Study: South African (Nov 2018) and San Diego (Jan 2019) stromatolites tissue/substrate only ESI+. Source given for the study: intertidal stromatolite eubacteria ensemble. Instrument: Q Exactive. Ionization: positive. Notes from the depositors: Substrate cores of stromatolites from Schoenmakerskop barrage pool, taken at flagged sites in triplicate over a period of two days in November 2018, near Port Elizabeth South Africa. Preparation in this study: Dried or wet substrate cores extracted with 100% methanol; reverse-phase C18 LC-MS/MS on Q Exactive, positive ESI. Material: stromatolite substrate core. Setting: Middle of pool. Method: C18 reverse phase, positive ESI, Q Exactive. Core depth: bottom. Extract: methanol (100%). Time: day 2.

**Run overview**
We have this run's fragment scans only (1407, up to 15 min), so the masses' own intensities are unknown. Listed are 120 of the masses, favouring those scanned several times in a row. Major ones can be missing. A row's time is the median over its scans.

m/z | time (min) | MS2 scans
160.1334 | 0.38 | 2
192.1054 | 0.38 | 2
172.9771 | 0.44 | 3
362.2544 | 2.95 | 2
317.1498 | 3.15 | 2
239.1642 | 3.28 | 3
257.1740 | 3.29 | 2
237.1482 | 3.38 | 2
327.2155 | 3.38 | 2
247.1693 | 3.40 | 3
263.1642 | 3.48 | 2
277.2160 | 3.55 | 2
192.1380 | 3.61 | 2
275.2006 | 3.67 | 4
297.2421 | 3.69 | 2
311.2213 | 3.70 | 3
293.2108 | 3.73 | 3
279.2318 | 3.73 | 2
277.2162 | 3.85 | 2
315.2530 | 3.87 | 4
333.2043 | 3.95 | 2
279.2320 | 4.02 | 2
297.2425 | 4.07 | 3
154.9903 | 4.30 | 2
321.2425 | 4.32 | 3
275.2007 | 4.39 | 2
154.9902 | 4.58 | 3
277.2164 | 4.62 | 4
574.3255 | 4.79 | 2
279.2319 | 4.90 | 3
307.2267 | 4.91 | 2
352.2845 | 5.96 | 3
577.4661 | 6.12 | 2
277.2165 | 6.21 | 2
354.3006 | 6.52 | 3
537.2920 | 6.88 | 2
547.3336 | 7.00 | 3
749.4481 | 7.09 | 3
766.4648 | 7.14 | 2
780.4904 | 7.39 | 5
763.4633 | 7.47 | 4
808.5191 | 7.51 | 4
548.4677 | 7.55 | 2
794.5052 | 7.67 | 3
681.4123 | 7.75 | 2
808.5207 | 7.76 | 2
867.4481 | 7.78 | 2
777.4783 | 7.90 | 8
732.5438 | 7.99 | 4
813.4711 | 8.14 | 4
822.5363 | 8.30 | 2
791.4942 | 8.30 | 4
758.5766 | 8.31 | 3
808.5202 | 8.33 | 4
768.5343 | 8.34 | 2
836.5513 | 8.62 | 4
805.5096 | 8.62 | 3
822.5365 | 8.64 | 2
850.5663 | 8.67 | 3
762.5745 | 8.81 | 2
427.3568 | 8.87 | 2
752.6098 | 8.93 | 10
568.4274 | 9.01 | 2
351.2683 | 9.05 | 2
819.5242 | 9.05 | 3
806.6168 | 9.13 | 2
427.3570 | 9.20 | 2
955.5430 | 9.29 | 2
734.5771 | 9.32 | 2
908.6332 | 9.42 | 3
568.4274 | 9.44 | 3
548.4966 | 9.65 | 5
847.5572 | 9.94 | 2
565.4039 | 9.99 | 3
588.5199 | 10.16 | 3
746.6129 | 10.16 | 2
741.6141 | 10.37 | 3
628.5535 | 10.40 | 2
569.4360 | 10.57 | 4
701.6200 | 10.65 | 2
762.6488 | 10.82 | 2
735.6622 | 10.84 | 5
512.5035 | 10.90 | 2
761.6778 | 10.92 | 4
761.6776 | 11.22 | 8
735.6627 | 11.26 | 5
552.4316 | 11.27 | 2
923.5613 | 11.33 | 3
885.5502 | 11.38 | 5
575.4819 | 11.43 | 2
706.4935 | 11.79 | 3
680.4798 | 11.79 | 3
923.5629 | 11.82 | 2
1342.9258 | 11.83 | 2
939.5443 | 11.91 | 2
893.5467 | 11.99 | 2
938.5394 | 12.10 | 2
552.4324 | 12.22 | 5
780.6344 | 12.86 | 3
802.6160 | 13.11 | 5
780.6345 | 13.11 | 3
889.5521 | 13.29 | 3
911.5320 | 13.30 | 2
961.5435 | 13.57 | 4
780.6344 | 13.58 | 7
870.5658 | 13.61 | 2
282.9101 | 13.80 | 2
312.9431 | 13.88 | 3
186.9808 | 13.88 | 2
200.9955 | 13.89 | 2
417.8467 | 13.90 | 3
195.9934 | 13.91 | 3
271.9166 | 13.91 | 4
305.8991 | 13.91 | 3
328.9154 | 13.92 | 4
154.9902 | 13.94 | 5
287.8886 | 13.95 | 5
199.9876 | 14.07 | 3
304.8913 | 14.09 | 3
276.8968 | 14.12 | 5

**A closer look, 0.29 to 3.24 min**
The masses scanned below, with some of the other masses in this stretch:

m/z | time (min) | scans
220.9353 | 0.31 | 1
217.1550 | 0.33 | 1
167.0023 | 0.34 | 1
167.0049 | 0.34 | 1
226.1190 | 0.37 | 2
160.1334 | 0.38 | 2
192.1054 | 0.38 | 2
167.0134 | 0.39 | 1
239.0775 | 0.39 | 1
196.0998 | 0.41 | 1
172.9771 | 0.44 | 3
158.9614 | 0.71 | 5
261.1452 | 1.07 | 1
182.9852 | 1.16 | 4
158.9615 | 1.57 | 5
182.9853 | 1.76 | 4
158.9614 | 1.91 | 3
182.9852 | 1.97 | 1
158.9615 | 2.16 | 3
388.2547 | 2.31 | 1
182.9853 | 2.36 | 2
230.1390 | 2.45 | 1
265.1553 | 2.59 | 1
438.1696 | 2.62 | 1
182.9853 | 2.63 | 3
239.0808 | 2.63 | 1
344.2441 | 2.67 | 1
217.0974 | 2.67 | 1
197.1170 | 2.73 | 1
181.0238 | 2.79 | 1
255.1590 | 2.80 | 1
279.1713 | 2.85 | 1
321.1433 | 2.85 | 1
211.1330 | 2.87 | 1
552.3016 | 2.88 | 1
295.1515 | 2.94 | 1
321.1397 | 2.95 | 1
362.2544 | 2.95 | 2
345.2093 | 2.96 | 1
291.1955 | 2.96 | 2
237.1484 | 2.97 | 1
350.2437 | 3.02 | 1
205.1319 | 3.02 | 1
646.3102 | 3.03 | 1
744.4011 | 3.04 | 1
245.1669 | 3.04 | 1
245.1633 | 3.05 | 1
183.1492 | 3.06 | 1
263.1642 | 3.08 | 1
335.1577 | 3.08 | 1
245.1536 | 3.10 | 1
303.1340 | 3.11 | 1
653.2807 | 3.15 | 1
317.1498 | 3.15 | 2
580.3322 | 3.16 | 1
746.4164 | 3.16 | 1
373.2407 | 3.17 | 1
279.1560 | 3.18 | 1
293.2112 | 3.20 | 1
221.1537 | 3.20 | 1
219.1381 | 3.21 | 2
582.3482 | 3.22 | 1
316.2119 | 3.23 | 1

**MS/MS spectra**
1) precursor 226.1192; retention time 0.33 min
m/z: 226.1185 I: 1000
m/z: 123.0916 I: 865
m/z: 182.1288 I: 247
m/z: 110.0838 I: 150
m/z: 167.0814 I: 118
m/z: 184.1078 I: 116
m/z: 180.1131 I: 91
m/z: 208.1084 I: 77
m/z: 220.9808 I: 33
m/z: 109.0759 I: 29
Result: Likely formula C10H15N3O3 ([M+H]+, ion C10H16N3O3+). Confidence 0.99. Likely class: Carboxylic acids and derivatives.
Peak formulas, by exact mass:
226.1185: C10H16N3O3+ (precursor)
208.1084: C10H14N3O2+ (loss of H2O)
184.1078: C8H14N3O2+ (loss of C2H2O)
182.1288: C9H16N3O+ (loss of CO2)
180.1131: C9H14N3O+ (loss of CH2O2)
167.0814: C8H11N2O2+ (loss of C2H5NO)
123.0916: C7H11N2+
Structure candidates for C10H15N3O3 [M+H]+, most likely first:
CC(=O)NC(Cc1cnc(C)n1C)C(=O)O (in silico) 14%
CC(=O)NC(Cc1c(C)ncn1C)C(=O)O (in silico) 3%
not listed 83%

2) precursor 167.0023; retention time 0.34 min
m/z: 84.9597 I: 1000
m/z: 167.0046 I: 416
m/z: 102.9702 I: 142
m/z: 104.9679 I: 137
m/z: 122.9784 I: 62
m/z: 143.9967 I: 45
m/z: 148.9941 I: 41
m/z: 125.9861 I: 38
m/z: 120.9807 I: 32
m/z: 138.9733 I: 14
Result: Likely inorganic or metal-containing ion. Confidence 0.65.

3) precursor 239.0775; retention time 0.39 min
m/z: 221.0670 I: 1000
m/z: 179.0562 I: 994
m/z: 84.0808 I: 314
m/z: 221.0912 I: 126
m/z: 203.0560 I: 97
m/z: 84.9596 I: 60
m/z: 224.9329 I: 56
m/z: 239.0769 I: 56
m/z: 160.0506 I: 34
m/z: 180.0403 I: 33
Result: Likely formula C9H10N4O4 ([M+H]+, ion C9H11N4O4+). Confidence 0.95.
Peak formulas, by exact mass:
239.0769: C9H11N4O4+ (precursor)
221.0670: C9H9N4O3+ (loss of H2O)
203.0560: C9H7N4O2+ (loss of 2 H2O)
179.0562: C7H7N4O2+ (loss of C2H4O2)
Structure candidates for C9H10N4O4 [M+H]+, most likely first:
6-[(1S,2R)-1,2-dihydroxypropyl]-1H-pteridine-2,4-dione, CC(O)C(O)c1cnc2[nH]c(=O)[nH]c(=O)c2n1 7%
O=c1[nH]c(C2OCC(O)C2O)nc2nc[nH]c12 4%
not listed 89%

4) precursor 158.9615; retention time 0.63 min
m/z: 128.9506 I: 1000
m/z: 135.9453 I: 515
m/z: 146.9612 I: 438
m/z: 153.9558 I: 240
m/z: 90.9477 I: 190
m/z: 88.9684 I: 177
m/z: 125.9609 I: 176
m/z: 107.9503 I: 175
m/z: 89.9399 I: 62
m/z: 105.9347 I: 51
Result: Likely salt cluster ion. Confidence 0.80.

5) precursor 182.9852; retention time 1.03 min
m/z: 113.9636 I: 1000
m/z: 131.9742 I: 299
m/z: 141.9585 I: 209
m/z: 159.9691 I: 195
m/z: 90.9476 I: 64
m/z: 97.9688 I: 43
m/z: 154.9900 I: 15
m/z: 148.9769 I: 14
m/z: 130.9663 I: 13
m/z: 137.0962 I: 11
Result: Likely inorganic or metal-containing ion. Confidence 0.80.

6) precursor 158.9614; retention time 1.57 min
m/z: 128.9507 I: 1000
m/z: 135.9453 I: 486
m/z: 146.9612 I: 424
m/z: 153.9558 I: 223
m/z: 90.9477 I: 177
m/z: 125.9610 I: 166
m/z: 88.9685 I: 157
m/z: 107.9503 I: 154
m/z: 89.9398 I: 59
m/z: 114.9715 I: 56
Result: Likely salt cluster ion. Confidence 0.80.

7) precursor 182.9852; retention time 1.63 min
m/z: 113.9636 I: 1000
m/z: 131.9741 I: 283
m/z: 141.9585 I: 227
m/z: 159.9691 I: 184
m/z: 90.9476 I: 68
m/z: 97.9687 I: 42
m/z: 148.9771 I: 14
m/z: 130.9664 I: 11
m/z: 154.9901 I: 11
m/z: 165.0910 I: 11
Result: Likely inorganic or metal-containing ion. Confidence 0.80.

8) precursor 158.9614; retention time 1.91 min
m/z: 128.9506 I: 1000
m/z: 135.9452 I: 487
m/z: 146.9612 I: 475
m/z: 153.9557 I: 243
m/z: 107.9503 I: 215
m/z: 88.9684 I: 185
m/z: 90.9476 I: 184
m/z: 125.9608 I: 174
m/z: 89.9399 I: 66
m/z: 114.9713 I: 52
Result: Likely salt cluster ion. Confidence 0.80.

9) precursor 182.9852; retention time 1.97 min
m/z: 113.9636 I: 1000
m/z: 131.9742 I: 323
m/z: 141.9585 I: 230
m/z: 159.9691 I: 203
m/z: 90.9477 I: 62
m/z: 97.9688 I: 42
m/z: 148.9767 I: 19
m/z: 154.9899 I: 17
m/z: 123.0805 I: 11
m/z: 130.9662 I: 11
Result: Likely inorganic or metal-containing ion. Confidence 0.80.

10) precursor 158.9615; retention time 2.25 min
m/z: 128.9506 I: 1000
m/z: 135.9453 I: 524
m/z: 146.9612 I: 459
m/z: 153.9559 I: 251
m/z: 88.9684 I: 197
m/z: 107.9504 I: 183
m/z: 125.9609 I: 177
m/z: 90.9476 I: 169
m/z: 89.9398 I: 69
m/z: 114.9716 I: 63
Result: Likely salt cluster ion. Confidence 0.80.

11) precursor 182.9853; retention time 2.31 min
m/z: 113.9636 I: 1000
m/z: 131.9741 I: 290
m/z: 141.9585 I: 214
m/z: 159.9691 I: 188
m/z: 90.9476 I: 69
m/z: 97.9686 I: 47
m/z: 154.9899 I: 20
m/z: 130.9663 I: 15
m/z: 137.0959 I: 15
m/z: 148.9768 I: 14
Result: Likely inorganic or metal-containing ion. Confidence 0.80.

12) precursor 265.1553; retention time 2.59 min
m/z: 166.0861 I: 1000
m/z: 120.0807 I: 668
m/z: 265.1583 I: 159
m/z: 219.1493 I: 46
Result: Best ion formula, uncertain: C14H21N2O3+. Confidence 0.80.
Peak formulas, by exact mass:
219.1493: C13H19N2O+ (loss of CH2O2)
166.0861: C9H12NO2+ (loss of C5H9NO)
120.0807: C8H10N+
Structure candidates for C14H20N2O3 [M+H]+, most likely first:
2-(5-aminopentanoylamino)-3-phenylpropanoic acid, NCCCCC(=O)NC(Cc1ccccc1)C(=O)O 27%
2-(butan-2-ylcarbamoylamino)-3-phenylpropanoic acid, CCC(C)NC(=O)NC(Cc1ccccc1)C(=O)O 6%
Valylphenylalanine, CC(C)C(N)C(=O)NC(Cc1ccccc1)C(=O)O 4%
not listed 63%

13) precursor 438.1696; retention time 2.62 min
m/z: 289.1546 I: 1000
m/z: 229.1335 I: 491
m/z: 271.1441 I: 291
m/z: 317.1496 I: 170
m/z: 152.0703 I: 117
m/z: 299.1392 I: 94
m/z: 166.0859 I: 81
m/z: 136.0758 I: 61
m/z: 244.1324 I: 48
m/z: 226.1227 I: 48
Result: Ranked ion formulas (unconfirmed): C20H28N3O6S+ 0.73. If right, neutral C20H27N3O6S, [M+H]+. Under C20H28N3O6S+: assigned product ions: 317.1496 C17H21N2O4+, 299.1392 C17H19N2O3+, 289.1546 C16H21N2O3+, 271.1441 C16H19N2O2+, 244.1324 C15H18NO2+, 229.1335 C14H17N2O+, 166.0859 C9H12NO2+, 152.0703 C8H10NO2+, 136.0758 C8H10NO+.

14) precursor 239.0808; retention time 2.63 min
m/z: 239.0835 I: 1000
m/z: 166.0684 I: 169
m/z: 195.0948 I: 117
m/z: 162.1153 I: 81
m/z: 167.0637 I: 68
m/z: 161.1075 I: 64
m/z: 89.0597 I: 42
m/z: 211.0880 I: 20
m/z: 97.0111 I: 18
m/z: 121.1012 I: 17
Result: Low-mass fragments fit 161.1075 C10H13N2+, 89.0597 C4H9O2+. Often a marker: 89.0597 (polyethylene glycol unit); isomers are possible.

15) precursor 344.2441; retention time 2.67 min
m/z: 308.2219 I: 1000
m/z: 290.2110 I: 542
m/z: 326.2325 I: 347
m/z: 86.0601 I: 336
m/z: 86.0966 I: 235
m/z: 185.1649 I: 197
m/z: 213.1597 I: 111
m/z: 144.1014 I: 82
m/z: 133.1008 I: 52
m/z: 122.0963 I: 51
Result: Best ion formula, uncertain: C18H34NO5+. Confidence 0.78.
Peak formulas, by exact mass:
326.2325: C18H32NO4+ (loss of H2O)
308.2219: C18H30NO3+ (loss of 2 H2O)
290.2110: C18H28NO2+ (loss of 3 H2O)
144.1014: C7H14NO2+
133.1008: C10H13+
122.0963: C8H12N+
86.0966: C5H12N+
86.0601: C4H8NO+

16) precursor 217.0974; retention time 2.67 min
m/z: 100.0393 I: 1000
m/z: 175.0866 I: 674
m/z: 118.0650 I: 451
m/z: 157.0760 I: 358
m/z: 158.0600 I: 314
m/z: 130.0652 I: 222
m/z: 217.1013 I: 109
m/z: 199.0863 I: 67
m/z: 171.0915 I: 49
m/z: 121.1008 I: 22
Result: [M+H]+ of C12H12N2O2, probably N-Acetyl-beta-oxotryptamine, CC(=O)NCC(=O)c1c[nH]c2ccccc12. Confidence 0.70. Likely class: Indoles and derivatives.
Peak formulas, by exact mass:
199.0863: C12H11N2O+ (loss of H2O)
175.0866: C10H11N2O+ (loss of C2H2O)
171.0915: C11H11N2+ (loss of CH2O2)
158.0600: C10H8NO+ from *CC(=O)c1c[nH]c2ccccc12
157.0760: C10H9N2+ (loss of C2H4O2)
130.0652: C9H8N+ indolylmethyl (quinolinium)
118.0650: C8H8N+ from *c1c[nH]c2ccccc12
100.0393: C4H6NO2+ from *C(=O)CNC(C)=O
Structure candidates for C12H12N2O2 [M+H]+, most likely first:
N-Acetyl-beta-oxotryptamine, CC(=O)NCC(=O)c1c[nH]c2ccccc12 70%
N-[(1S)-1-(1H-indol-3-yl)-2-oxoethyl]acetamide, CC(=O)NC(C=O)c1c[nH]c2ccccc12 4%
not listed 26%

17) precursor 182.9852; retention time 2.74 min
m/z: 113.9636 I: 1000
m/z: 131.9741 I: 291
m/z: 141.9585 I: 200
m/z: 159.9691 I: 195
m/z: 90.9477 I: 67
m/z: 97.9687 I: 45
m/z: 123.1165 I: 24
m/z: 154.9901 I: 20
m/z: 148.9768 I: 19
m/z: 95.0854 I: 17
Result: Likely inorganic or metal-containing ion. Confidence 0.80.

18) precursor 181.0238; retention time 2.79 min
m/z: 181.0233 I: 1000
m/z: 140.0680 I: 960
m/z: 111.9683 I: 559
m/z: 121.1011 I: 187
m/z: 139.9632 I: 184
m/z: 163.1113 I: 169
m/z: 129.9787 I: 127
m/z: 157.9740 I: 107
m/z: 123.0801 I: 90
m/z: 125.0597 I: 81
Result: No annotation.

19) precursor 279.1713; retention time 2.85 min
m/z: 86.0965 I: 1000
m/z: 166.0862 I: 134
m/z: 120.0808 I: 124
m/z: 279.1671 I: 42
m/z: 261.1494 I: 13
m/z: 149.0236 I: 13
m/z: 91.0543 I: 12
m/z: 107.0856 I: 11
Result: [M+H]+ of C15H22N2O3; a weak lead is H-Leu-Phe-OH, CC(C)CC(N)C(=O)NC(Cc1ccccc1)C(=O)O or something close to it. Confidence 0.52. Likely class: Carboxylic acids and derivatives.
Peak formulas, by exact mass:
279.1671: C15H23N2O3+ (precursor)
166.0862: C9H12NO2+
120.0808: C8H10N+
86.0965: C5H12N+

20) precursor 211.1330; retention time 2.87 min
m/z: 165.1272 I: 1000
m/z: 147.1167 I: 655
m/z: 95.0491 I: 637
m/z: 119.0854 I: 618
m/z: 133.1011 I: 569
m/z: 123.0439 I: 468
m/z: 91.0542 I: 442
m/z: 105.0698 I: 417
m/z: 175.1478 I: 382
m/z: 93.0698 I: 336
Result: Likely formula C12H18O3 ([M+H]+, ion C12H19O3+). Confidence 0.71.
Peak formulas, by exact mass:
165.1272: C11H17O+ (loss of CH2O2)
147.1167: C11H15+ (loss of CH2O2 + H2O)
133.1011: C10H13+ (loss of C2H6O3)
123.0439: C7H7O2+ (loss of C5H12O)
119.0854: C9H11+ (loss of C3H8O3)
105.0698: C8H9+
95.0491: C6H7O+
93.0698: C7H9+
91.0542: C7H7+

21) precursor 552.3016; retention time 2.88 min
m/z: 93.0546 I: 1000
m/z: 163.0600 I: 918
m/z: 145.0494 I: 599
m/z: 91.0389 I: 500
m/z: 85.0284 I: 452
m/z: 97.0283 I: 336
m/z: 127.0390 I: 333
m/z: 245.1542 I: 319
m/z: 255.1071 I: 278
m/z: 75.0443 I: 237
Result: Likely formula C25H42O12 ([M+NH4]+, ion C25H46NO12+). Confidence 0.99.
Peak formulas, by exact mass:
255.1071: C9H19O8+
245.1542: C16H21O2+
163.0600: C6H11O5+
145.0494: C6H9O4+
127.0390: C6H7O3+
97.0283: C5H5O2+
93.0546: C3H9O3+
91.0389: C3H7O3+
85.0284: C4H5O2+
75.0443: C3H7O2+

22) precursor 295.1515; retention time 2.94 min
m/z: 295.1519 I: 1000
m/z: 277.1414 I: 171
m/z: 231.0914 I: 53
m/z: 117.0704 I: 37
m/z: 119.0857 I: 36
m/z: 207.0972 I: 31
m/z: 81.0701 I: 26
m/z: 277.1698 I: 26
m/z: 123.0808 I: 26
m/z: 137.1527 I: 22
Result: Best ion formula, uncertain: C14H24NaO5+. Confidence 0.71.
Peak formulas, by exact mass:
295.1519: C14H24NaO5+ (precursor)
277.1414: C14H22NaO4+ (loss of H2O)
123.0808: C8H11O+
119.0857: C9H11+
117.0704: C9H9+
81.0701: C6H9+

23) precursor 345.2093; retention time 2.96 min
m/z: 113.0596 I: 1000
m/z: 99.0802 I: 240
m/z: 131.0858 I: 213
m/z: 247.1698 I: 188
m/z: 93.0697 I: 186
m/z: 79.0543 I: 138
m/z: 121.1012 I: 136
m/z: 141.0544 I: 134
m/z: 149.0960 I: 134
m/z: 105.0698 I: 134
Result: Ranked ion formulas (unconfirmed): C18H33O4S+ 0.54. If right, neutral C18H32O4S, [M+H]+. Under C18H33O4S+: peaks explained: 247.1698 C16H23O2+, 149.0960 C10H13O+, 141.0544 C7H9O3+, 131.0858 C10H11+, 121.1012 C9H13+, 113.0596 C6H9O2+, 105.0698 C8H9+, 99.0802 C6H11O+, 93.0697 C7H9+, 79.0543 C6H7+.

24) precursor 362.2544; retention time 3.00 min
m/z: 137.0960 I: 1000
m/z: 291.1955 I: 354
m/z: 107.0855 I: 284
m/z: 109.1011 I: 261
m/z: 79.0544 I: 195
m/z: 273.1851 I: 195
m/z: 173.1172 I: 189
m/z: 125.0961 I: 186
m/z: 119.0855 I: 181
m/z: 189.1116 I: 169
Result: [M+NH4]+ of C18H32O6; a weak lead is delta14-9-PhytoF, CCC(O)C=CC(O)C1CC(O)C(CCCCCCCC(=O)O)O1 or something close to it. Confidence 0.56. Likely class: Fatty Acyls.
Peak formulas, by exact mass:
291.1955: C18H27O3+
273.1851: C18H25O2+
189.1116: C9H17O4+
173.1172: C9H17O3+
137.0960: C9H13O+
125.0961: C8H13O+
119.0855: C9H11+
109.1011: C8H13+
107.0855: C8H11+
79.0544: C6H7+
Structure candidates for C18H32O6 [M+NH4]+, most likely first:
delta14-9-PhytoF, CCC(O)C=CC(O)C1CC(O)C(CCCCCCCC(=O)O)O1 7%
delta14-10-PhytoF, CCC(O)C=CC1OC(C(O)CCCCCCCC(=O)O)CC1O 5%
FA 18:2+4O, CCC(O)C1CC(O)C(C=CC(O)CCCCCCCC(=O)O)O1 4%
delta10-13-PhytoF, CCC1OC(C(O)C=CC(O)CCCCCCCC(=O)O)CC1O 3%
not listed 81%

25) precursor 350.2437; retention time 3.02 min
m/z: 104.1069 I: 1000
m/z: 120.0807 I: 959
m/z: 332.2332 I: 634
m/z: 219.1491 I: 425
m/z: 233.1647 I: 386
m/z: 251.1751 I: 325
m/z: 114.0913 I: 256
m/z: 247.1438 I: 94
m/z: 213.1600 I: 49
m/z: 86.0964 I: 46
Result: Likely formula C19H31N3O3 ([M+H]+, ion C19H32N3O3+). Confidence 0.99.
Peak formulas, by exact mass:
332.2332: C19H30N3O2+ (loss of H2O)
251.1751: C14H23N2O2+ (loss of C5H9NO)
247.1438: C14H19N2O2+
233.1647: C14H21N2O+
219.1491: C13H19N2O+
213.1600: C11H21N2O2+
120.0807: C8H10N+
114.0913: C6H12NO+
104.1069: C5H14NO+
86.0964: C5H12N+
Structure candidates for C19H31N3O3 [M+H]+, most likely first:
CC(C)C(CO)NC(=O)C(Cc1ccccc1)NC(=O)C(N)C(C)C (in silico) 12%
not listed 88%

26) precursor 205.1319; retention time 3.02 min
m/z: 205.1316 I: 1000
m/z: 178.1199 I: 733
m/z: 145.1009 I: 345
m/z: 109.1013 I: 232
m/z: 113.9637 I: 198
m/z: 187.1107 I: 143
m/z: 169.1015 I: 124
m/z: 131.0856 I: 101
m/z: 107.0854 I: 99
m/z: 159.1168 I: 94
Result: Best ion formula, uncertain: C10H18N2NaO+. This scan alone may not settle the call. Confidence 0.66.
Peak formulas, by exact mass:
205.1316: C10H18N2NaO+ (precursor)
178.1199: C9H17NNaO+ (loss of HCN)
131.0856: C10H11+
109.1013: C8H13+ (loss of C2H5N2NaO)
107.0854: C8H11+ (loss of C2H7N2NaO)

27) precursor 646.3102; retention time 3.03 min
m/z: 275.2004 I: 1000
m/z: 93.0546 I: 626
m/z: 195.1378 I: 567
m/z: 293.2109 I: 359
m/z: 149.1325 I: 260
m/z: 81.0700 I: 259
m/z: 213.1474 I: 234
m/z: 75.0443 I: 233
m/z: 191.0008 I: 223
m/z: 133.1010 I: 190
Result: Ranked ion formulas (unconfirmed): C34H45N3NaO8+ 0.34. Low-mass fragments fit 149.1325 C11H17+, 133.1010 C10H13+, 93.0546 C3H9O3+, 81.0700 C6H9+, 75.0443 C3H7O2+.

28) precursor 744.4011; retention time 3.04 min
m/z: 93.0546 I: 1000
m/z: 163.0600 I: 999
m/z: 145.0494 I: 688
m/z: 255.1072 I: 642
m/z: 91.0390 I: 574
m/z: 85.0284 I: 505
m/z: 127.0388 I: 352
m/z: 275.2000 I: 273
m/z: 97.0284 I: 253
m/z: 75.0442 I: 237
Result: Low-mass fragments fit 163.0600 C6H11O5+, 127.0388 C6H7O3+, 97.0284 C5H5O2+, 93.0546 C3H9O3+, 91.0390 C3H7O3+, 85.0284 C4H5O2+, 75.0442 C3H7O2+. Often a marker: 163.0600 (hexose oxonium); isomers are possible.

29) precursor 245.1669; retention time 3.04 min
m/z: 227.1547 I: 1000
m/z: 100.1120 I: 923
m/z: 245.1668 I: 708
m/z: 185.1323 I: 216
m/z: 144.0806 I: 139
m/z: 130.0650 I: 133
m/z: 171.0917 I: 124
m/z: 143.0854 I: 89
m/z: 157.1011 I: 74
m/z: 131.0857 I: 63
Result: Low-mass fragments fit 131.0857 C10H11+, 100.1120 C6H14N+.

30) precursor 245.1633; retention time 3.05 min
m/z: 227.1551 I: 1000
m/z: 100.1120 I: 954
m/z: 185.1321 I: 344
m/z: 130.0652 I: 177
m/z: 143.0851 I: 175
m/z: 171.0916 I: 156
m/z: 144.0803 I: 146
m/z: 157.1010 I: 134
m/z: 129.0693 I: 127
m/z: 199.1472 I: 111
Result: Low-mass fragments fit 171.0916 C11H11N2+, 157.1010 C12H13+, 144.0803 C10H10N+, 143.0851 C11H11+, 130.0652 C9H8N+, 129.0693 C10H9+, 100.1120 C6H14N+. Often a marker: 130.0652 (indole methylene); isomers are possible.

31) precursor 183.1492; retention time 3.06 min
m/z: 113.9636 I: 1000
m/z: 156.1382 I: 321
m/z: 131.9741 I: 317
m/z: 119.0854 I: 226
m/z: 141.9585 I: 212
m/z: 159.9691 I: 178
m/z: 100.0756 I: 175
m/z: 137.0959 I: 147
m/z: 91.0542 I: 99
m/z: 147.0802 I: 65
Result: Likely formula C10H18N2O ([M+H]+, ion C10H19N2O+). Some main peaks are unassigned, so the spectrum may be mixed.

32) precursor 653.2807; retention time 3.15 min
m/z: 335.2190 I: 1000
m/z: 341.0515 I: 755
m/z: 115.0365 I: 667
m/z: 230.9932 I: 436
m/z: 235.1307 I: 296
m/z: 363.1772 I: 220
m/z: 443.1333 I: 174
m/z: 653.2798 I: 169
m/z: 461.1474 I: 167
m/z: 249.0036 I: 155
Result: Formula C36H39F3N2O6 ([M+H]+), rings plus double bonds: 17. No structure assigned.
Peak formulas, by exact mass:
653.2798: C36H40F3N2O6+ (precursor)
461.1474: C27H20F3N2O2+
235.1307: C12H18F3O+
115.0365: C3H6F3O+

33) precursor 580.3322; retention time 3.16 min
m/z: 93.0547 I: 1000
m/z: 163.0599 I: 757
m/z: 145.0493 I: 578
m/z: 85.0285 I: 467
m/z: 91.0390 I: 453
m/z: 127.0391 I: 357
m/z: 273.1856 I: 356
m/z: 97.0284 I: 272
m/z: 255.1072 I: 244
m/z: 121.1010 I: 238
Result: Likely formula C27H46O12 ([M+NH4]+, ion C27H50NO12+). Confidence 0.99.
Peak formulas, by exact mass:
273.1856: C18H25O2+
255.1072: C9H19O8+
163.0599: C6H11O5+
145.0493: C6H9O4+
127.0391: C6H7O3+
121.1010: C9H13+
97.0284: C5H5O2+
93.0547: C3H9O3+
91.0390: C3H7O3+
85.0285: C4H5O2+

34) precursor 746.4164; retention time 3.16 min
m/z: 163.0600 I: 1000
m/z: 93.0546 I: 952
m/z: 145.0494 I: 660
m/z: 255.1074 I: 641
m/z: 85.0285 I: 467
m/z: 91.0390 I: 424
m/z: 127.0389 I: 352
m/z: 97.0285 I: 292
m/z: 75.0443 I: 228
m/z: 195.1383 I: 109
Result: Low-mass fragments fit 163.0600 C6H11O5+, 127.0389 C6H7O3+, 97.0285 C5H5O2+, 93.0546 C3H9O3+, 91.0390 C3H7O3+, 85.0285 C4H5O2+, 75.0443 C3H7O2+. Often a marker: 163.0600 (hexose oxonium); isomers are possible.

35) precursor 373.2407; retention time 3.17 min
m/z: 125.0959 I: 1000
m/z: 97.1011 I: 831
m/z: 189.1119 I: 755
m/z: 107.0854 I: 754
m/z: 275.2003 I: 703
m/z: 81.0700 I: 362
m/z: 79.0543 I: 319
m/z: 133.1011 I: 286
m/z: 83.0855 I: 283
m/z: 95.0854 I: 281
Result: Ranked ion formulas (unconfirmed): C20H37O4S+ 0.56. If right, neutral C20H36O4S, [M+H]+. Under C20H37O4S+: assigned ions: 275.2003 C18H27O2+, 189.1119 C9H17O4+, 133.1011 C10H13+, 125.0959 C8H13O+, 107.0854 C8H11+, 97.1011 C7H13+, 95.0854 C7H11+, 83.0855 C6H11+, 81.0700 C6H9+, 79.0543 C6H7+.

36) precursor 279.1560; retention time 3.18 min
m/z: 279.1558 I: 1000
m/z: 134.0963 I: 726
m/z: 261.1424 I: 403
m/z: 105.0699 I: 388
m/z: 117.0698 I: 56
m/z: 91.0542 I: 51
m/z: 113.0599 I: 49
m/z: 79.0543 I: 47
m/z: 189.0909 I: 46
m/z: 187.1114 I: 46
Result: Composition C14H24NaO4+; not identified further. Another ion of the same compound would help confirm this.

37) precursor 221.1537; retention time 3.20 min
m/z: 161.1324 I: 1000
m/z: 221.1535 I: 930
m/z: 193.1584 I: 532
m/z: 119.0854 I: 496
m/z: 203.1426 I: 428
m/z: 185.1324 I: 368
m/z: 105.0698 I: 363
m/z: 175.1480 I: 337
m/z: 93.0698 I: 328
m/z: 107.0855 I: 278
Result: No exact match. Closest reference: Walleminone, C=C1CC(O)C(O)C(C)C(=O)CC2C1CC2(C)C ([M+H-H2O]+ 235.1693), shifted by -14.0157 (-CH2). That gives C14H21O2+. Treat the relationship as a lead only.
Peak formulas, by exact mass:
221.1535: C14H21O2+ (precursor)
203.1426: C14H19O+ (loss of H2O)
185.1324: C14H17+ (loss of 2 H2O)
175.1480: C13H19+ (loss of CH2O2)
161.1324: C12H17+ (loss of C2H4O2)
119.0854: C9H11+
107.0855: C8H11+
105.0698: C8H9+
93.0698: C7H9+

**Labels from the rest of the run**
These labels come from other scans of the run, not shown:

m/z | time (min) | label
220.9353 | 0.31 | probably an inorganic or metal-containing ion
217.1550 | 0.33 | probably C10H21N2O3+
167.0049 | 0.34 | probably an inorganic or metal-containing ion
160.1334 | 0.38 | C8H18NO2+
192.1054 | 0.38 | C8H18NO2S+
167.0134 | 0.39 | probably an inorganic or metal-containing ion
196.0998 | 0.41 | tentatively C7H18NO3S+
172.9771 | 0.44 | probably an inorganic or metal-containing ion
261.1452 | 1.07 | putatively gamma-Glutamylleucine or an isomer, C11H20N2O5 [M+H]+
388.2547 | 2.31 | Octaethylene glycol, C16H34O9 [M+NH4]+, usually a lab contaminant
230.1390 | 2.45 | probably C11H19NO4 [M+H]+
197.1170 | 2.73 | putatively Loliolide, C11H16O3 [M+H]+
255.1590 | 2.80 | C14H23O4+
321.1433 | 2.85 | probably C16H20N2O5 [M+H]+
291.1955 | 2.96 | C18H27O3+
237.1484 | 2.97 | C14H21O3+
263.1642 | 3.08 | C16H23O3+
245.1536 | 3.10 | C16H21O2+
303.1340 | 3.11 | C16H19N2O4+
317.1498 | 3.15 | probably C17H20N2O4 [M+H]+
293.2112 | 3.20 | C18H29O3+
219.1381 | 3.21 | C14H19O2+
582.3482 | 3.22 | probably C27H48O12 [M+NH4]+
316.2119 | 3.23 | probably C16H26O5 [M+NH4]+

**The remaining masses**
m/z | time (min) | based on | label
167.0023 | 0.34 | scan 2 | probably an inorganic or metal-containing ion
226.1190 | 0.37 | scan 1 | probably C10H15N3O3 [M+H]+
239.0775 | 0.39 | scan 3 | probably C9H10N4O4 [M+H]+
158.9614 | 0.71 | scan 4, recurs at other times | probably a salt cluster ion (perhaps background, or a peak's tail)
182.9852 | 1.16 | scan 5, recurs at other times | probably an inorganic or metal-containing ion (perhaps background, or a peak's tail)
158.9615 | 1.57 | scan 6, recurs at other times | probably a salt cluster ion (perhaps background, or a peak's tail)
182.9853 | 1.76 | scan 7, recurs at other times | probably an inorganic or metal-containing ion (perhaps background, or a peak's tail)
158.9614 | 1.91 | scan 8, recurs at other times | probably a salt cluster ion (perhaps background, or a peak's tail)
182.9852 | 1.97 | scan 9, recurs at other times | probably an inorganic or metal-containing ion (perhaps background, or a peak's tail)
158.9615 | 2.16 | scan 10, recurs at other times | probably a salt cluster ion (perhaps background, or a peak's tail)
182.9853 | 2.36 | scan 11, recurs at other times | probably an inorganic or metal-containing ion (perhaps background, or a peak's tail)
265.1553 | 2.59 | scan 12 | tentatively C14H21N2O3+
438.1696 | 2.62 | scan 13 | not assigned
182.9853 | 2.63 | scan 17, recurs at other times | probably an inorganic or metal-containing ion (perhaps background, or a peak's tail)
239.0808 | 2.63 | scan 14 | not assigned
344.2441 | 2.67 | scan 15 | tentatively C18H34NO5+
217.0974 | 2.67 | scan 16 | likely N-Acetyl-beta-oxotryptamine, C12H12N2O2 [M+H]+
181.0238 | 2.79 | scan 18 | not assigned
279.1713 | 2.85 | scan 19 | tentatively H-Leu-Phe-OH or an isomer, C15H22N2O3 [M+H]+
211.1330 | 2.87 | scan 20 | probably C12H18O3 [M+H]+
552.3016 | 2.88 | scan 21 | probably C25H42O12 [M+NH4]+
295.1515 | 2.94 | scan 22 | tentatively C14H24NaO5+
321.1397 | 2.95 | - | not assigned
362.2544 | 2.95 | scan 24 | tentatively delta14-9-PhytoF or an isomer, C18H32O6 [M+NH4]+
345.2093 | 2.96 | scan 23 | not assigned
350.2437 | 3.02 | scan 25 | probably C19H31N3O3 [M+H]+
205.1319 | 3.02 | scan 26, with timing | probably [M+Na]+ of the molecule that gives 183.1492 (C10H18N2O)
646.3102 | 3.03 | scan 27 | not assigned
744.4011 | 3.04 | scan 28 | not assigned
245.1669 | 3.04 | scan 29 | not assigned
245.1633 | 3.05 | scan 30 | not assigned
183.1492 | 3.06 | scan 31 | probably C10H18N2O [M+H]+ (the spectrum may be mixed)
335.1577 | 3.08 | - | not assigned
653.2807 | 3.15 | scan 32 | probably C36H39F3N2O6 [M+H]+
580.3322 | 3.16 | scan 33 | probably C27H46O12 [M+NH4]+
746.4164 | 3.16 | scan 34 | not assigned
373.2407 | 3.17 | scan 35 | not assigned
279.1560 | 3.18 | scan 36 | probably C14H24NaO4+
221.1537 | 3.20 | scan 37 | C14H21O2+

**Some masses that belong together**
- At 3.06 min, 2 masses probably come from one molecule, C10H18N2O: 183.1492 [M+H]+ and 205.1319 [M+Na]+.